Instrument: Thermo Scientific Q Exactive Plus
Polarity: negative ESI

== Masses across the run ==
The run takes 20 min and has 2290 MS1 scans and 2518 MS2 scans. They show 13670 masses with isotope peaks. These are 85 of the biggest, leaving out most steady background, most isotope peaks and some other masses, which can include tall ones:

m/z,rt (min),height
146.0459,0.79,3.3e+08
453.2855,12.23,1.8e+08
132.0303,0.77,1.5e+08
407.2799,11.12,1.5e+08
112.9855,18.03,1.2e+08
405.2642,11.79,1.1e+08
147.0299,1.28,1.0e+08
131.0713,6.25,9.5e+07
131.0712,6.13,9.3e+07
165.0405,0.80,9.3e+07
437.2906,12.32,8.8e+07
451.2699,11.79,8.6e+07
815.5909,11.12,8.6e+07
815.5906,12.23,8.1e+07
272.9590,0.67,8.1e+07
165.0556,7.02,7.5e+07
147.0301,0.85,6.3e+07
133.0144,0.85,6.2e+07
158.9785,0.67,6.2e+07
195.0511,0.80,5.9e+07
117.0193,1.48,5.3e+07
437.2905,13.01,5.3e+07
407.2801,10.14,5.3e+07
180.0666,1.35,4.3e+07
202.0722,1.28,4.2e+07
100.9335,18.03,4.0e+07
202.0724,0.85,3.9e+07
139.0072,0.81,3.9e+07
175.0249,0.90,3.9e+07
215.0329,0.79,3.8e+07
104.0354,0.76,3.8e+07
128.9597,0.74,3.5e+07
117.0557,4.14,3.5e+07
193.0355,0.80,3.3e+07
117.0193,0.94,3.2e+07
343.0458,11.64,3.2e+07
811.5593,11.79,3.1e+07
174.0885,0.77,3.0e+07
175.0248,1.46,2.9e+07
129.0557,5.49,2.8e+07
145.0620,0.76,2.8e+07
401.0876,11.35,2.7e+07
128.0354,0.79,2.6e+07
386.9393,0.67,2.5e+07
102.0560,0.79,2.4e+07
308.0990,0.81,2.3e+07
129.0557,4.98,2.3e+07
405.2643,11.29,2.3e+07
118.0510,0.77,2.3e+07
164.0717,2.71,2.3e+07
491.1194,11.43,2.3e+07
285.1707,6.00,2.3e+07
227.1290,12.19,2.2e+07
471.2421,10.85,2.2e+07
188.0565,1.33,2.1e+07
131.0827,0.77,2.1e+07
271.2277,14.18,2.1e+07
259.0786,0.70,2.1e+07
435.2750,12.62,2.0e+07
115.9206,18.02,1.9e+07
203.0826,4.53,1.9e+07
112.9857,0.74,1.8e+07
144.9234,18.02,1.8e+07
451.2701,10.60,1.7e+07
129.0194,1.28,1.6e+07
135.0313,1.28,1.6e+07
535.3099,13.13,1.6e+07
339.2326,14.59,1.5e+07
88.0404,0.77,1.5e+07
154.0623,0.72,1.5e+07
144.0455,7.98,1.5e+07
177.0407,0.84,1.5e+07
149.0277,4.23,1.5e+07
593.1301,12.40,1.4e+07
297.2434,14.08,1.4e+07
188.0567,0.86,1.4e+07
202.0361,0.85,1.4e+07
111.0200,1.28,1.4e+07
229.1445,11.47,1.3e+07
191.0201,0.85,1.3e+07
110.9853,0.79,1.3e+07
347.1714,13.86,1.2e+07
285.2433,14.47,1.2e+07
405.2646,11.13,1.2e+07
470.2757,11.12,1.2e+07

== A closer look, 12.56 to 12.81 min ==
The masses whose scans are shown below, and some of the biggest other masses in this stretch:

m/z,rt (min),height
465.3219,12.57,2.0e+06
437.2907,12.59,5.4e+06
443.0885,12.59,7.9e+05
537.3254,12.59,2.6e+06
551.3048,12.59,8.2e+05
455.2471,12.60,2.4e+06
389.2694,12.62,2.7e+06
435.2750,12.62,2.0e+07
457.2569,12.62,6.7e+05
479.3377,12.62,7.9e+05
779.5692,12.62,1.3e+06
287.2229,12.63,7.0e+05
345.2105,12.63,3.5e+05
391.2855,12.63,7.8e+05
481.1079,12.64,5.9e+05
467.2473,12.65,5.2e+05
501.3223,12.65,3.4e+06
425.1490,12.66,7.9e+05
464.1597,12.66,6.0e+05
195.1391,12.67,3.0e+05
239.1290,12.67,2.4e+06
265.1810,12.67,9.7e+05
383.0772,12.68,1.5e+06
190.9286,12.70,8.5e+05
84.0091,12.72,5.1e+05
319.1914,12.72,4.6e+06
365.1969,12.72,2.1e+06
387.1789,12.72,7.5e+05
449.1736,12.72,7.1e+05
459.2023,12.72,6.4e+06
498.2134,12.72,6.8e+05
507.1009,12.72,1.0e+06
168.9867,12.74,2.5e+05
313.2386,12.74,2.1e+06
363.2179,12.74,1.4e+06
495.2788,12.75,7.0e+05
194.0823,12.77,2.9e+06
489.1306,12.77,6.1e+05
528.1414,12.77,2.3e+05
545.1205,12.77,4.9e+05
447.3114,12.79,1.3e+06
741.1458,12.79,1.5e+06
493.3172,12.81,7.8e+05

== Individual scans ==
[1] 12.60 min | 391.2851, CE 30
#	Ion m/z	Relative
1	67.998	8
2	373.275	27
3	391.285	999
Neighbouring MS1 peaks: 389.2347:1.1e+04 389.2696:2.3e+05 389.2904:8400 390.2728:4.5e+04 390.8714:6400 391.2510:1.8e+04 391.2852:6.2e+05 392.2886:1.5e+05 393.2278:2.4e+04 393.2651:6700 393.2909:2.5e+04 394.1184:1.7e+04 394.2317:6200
Best ion formula, uncertain: C24H39O4-. May be an in-source fragment.
Peak assignments: 391.285 = C24H39O4- (precursor); 373.275 = C24H37O3- (loss of H2O)

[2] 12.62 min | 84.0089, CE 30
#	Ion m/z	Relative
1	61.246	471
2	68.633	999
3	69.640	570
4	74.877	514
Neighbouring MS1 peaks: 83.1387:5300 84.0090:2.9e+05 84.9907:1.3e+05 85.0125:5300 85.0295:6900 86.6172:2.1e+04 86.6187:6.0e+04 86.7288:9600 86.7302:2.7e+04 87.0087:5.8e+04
Best ion formula, uncertain: C3H2NO2-. This scan alone may not settle the call. Some main peaks are unassigned, so the spectrum may be mixed.

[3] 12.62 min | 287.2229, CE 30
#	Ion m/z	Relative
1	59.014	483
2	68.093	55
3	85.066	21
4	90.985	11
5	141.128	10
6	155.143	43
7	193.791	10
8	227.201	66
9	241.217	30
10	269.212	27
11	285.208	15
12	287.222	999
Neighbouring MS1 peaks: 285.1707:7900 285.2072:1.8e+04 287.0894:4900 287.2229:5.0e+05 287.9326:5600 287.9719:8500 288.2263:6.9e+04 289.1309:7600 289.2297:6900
Composition C16H31O4-; not identified further. Class: Fatty Acyls.
Peak assignments: 287.222 = C16H31O4- (precursor); 269.212 = C16H29O3- (loss of H2O); 241.217 = C15H29O2- (loss of CH2O2); 227.201 = C14H27O2- (loss of C2H4O2); 155.143 = C10H19O- (loss of C6H12O3); 85.066 = C5H9O-; 59.014 = C2H3O2-

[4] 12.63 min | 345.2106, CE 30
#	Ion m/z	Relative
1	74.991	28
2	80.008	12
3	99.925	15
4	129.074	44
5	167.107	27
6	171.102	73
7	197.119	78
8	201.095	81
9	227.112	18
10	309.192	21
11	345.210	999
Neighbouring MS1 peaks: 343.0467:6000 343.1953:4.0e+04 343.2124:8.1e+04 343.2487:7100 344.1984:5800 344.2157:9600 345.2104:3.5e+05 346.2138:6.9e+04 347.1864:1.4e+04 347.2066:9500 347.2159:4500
C18H33O4S-; most likely C18H34O4S as [M-H]-. No structure assigned.
Peak assignments: 345.210 = C18H33O4S- (precursor); 227.112 = C12H19O2S- (loss of C6H14O2); 201.095 = C10H17O2S- (loss of C8H16O2); 197.119 = C11H17O3- (loss of C7H16OS); 171.102 = C9H15O3- (loss of C9H18OS); 167.107 = C10H15O2- (loss of C8H18O2S); 129.074 = C7H13S-; 74.991 = C2H3OS-

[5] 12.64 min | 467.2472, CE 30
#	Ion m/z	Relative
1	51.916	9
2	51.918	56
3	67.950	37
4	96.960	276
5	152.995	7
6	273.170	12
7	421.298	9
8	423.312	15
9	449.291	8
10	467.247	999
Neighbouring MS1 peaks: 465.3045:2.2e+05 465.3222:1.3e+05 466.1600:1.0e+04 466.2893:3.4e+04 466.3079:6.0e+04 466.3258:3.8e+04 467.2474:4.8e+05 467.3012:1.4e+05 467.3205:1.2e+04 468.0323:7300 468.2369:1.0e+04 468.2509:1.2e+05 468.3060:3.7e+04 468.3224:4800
C25H39O6S-; most likely C25H40O6S as [M-H]-. No structure assigned.
Candidates for C25H40O6S [M-H]-, with the chance of each: halisulfate 9, CC1CCC2C(=CCCC2(C)C)C1(C)CCC(CCCC1=CC(=O)OC1)COS(=O)(=O)O: 43%; CC1CCC2C(=CCCC2(C)C)C1(C)CCC(CCCC1=CCOC1=O)COS(=O)(=O)O: 6%; other: 51%
Peak assignments: 467.247 = C25H39O6S- (precursor); 273.170 = C14H25O5- (loss of C11H14OS); 96.960 = HO4S-

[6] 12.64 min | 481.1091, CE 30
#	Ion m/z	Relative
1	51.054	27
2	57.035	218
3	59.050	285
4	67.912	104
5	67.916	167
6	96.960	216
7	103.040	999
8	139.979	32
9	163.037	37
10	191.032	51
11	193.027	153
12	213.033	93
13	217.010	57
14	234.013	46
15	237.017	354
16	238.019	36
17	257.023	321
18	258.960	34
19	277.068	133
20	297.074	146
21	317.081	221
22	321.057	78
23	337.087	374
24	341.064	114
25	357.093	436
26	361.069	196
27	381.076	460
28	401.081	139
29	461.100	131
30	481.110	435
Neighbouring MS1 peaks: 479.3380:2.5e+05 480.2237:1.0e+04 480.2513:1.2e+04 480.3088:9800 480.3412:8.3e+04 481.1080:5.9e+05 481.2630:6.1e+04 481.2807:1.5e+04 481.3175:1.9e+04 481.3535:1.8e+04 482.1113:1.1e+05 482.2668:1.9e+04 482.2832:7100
Not annotated.

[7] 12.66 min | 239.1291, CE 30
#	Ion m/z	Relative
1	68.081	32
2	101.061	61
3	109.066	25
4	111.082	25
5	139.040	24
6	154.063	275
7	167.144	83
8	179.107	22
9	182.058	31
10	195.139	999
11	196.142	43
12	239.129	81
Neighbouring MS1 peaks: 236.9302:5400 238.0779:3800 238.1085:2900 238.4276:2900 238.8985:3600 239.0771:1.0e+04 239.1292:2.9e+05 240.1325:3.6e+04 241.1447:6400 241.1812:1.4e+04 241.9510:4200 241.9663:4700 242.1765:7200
C13H19O4-; most likely C13H20O4 as [M-H]-. No structure assigned.
Candidates for C13H20O4 [M-H]-, with the chance of each: CC(C)CC(=O)C1=C(O)C(CC(C)C)OC1=O: 7%; CC(C)(C)C(=O)C1(O)OC(=O)C=C1C(C)(C)C (in silico): 7%; other: 86%
Peak assignments: 239.129 = C13H19O4- (precursor); 195.139 = C12H19O2- (loss of CO2); 167.144 = C11H19O- (loss of C2O3); 154.063 = C8H10O3-•; 101.061 = C5H9O2- (loss of C8H10O2)

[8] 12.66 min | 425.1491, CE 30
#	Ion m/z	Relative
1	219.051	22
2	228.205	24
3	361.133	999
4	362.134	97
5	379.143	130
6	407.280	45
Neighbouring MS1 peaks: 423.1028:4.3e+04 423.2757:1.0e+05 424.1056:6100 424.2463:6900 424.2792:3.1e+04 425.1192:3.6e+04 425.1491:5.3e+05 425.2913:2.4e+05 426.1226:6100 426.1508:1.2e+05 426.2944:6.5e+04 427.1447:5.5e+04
Neutral losses: CH2O2 to 379.143, CH2O2 + H2O to 361.133.

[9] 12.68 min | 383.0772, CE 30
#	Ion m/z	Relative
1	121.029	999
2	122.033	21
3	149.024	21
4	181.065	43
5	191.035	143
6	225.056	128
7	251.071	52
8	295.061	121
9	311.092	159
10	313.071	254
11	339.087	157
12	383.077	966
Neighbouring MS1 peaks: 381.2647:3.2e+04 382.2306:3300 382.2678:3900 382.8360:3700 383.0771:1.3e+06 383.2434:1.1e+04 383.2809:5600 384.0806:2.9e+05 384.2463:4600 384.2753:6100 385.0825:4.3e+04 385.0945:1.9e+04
C20H15O8-; most likely C20H16O8 as [M-H]-. No structure assigned.
Candidates for C20H16O8 [M-H]-, with the chance of each: O=C1OCCOC(=O)c2ccc(cc2)C(=O)OCCOC(=O)c2ccc1cc2: 34%; O=C1OCCOC(=O)c2ccccc2C(=O)OCCOC(=O)c2ccccc21: 15%; O=C1OCCOC(=O)c2cccc(c2)C(=O)OCCOC(=O)c2cccc1c2: 9%; other: 42%
Peak assignments: 383.077 = C20H15O8- (precursor); 339.087 = C19H15O6- (loss of CO2); 313.071 = C17H13O6- (loss of C3H2O2); 311.092 = C18H15O5- (loss of C2O3); 295.061 = C17H11O5- (loss of C3H4O3); 251.071 = C16H11O3- (loss of C4H4O5); 225.056 = C14H9O3- (loss of C6H6O5); 191.035 = C10H7O4- (loss of C10H8O4); 181.065 = C13H9O-; 121.029 = C7H5O2-

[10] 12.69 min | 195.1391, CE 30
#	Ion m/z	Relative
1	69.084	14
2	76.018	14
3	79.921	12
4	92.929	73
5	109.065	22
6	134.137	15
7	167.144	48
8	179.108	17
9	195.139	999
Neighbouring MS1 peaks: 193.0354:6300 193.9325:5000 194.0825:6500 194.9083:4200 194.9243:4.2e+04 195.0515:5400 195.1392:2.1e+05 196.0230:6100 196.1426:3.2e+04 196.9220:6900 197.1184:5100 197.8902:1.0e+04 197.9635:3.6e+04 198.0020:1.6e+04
Appears at about the same time as scan 7, whose fragments include this mass, so it may be a piece broken off in the ion source. Going by this scan only: Composition C12H19O2-; not identified further. This scan alone may not settle the call.

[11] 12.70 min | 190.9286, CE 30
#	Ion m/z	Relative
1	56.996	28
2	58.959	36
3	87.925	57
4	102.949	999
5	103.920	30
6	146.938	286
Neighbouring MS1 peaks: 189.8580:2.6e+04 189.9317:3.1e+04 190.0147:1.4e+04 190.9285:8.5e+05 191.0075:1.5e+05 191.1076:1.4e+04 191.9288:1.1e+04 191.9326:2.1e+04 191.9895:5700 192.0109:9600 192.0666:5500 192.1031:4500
Reads as inorganic or metal-containing ion.

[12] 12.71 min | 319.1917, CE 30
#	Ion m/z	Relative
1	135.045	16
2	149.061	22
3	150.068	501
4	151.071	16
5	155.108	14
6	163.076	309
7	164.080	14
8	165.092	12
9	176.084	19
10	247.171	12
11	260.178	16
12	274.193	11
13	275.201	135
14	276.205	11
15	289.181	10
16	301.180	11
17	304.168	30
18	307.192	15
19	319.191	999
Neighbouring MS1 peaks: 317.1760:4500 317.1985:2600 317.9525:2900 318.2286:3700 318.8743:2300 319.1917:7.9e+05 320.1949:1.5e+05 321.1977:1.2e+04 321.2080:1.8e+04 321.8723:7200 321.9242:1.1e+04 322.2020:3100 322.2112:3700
Composition C19H27O4-; not identified further.
Peak assignments: 319.191 = C19H27O4- (precursor); 275.201 = C18H27O2- (loss of CO2); 163.076 = C10H11O2- (loss of C9H16O2); 150.068 = C9H10O2-•; 149.061 = C9H9O2- (loss of C10H18O2)

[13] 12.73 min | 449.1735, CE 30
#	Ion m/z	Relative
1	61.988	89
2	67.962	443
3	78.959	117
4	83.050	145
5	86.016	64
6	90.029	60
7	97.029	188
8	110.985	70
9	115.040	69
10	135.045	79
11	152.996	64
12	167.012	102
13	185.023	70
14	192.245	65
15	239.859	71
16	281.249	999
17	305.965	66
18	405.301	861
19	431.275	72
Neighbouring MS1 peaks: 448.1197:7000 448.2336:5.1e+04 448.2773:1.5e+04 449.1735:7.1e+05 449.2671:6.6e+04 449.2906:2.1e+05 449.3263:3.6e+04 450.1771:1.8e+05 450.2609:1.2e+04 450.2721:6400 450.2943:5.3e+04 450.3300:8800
Not annotated.

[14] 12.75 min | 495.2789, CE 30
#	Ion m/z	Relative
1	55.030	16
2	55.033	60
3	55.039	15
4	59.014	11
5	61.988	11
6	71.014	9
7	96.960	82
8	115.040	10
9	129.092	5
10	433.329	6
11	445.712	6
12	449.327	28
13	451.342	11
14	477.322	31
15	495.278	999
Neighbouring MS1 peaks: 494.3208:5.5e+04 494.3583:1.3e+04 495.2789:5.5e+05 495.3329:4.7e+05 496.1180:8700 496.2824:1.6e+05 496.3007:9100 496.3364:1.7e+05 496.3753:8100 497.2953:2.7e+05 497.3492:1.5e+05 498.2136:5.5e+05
Best ion formula, uncertain: C27H43O6S-. This ion alone may not settle the call.

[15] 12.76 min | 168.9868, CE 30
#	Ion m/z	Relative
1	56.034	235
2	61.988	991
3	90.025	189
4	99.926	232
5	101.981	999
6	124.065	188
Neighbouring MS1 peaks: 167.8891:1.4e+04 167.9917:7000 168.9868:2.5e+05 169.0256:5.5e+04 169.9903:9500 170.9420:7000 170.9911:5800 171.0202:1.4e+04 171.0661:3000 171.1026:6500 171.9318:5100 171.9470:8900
Reads as inorganic or metal-containing ion.

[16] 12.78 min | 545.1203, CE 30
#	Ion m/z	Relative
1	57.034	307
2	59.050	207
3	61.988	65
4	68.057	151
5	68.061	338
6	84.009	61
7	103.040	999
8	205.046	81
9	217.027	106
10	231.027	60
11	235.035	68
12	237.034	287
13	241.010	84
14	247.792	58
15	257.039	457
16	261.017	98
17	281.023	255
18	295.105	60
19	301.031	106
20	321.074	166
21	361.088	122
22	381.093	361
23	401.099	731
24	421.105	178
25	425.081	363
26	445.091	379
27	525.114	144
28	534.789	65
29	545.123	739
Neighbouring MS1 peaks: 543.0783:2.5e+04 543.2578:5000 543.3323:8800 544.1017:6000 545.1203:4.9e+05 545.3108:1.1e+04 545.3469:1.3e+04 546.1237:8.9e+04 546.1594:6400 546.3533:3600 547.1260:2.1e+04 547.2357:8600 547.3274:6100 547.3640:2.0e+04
Neutral losses: HF to 525.114.

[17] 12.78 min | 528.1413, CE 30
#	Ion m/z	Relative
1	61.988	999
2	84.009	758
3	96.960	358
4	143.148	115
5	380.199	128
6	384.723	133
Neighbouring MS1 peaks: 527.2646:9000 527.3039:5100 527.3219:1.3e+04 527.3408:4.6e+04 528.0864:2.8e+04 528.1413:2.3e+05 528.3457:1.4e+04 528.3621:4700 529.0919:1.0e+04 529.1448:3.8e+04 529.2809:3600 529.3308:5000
Unknown.

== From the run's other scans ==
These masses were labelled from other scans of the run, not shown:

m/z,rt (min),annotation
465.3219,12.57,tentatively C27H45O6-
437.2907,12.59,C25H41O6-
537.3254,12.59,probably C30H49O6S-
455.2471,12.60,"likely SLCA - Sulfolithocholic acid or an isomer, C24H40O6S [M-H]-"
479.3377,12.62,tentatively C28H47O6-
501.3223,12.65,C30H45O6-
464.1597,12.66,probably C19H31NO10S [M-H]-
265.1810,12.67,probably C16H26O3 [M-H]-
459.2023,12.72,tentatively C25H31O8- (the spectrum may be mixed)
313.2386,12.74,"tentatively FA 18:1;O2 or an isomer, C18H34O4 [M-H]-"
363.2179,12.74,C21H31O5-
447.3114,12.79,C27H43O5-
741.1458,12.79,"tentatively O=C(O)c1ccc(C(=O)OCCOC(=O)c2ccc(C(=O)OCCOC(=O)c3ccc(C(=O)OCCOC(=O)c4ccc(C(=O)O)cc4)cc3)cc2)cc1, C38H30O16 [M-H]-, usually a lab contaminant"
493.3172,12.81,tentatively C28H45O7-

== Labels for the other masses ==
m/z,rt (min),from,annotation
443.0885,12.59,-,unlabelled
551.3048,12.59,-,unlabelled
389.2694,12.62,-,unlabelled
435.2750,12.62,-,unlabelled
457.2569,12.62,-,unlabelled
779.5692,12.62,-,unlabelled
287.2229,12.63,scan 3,C16H31O4-
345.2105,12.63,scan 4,probably C18H34O4S [M-H]-
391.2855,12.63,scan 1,tentatively C24H39O4-
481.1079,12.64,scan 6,unlabelled
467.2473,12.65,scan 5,probably C25H40O6S [M-H]-
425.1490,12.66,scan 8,unlabelled
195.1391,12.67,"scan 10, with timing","C12H19O2-, probably an in-source fragment of the molecule that gives 239.1290 (C13H20O4)"
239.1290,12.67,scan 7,probably C13H20O4 [M-H]-
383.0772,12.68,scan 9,probably C20H16O8 [M-H]-
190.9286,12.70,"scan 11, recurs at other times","probably an inorganic or metal-containing ion (perhaps background, or a peak's tail)"
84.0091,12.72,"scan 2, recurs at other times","tentatively C3H2NO2- (the spectrum may be mixed) (perhaps background, or a peak's tail)"
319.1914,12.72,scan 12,"C19H27O4-, which with 365.1969 and 387.1789 fits [M-H]- of C19H28O4"
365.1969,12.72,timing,probably [M+HCOO]- of the molecule that gives 319.1914 (C19H28O4)
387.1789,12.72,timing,probably [M-H+HCOONa]- of the molecule that gives 319.1914 (C19H28O4)
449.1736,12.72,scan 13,unlabelled
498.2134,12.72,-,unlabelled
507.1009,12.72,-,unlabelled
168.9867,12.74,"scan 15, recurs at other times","probably an inorganic or metal-containing ion (perhaps background, or a peak's tail)"
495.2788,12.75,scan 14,tentatively C27H43O6S-
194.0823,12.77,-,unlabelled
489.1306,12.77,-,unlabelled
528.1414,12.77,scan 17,unlabelled
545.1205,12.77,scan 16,unlabelled

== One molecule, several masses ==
- At 12.67 min, 2 masses probably come from one molecule, C13H20O4: 239.1290 [M-H]- and 195.1391 fragment.
- At 12.72 min, 3 masses probably come from one molecule, C19H28O4: 319.1914 [M-H]-, 365.1969 [M+HCOO]- and 387.1789 [M-H+HCOONa]-.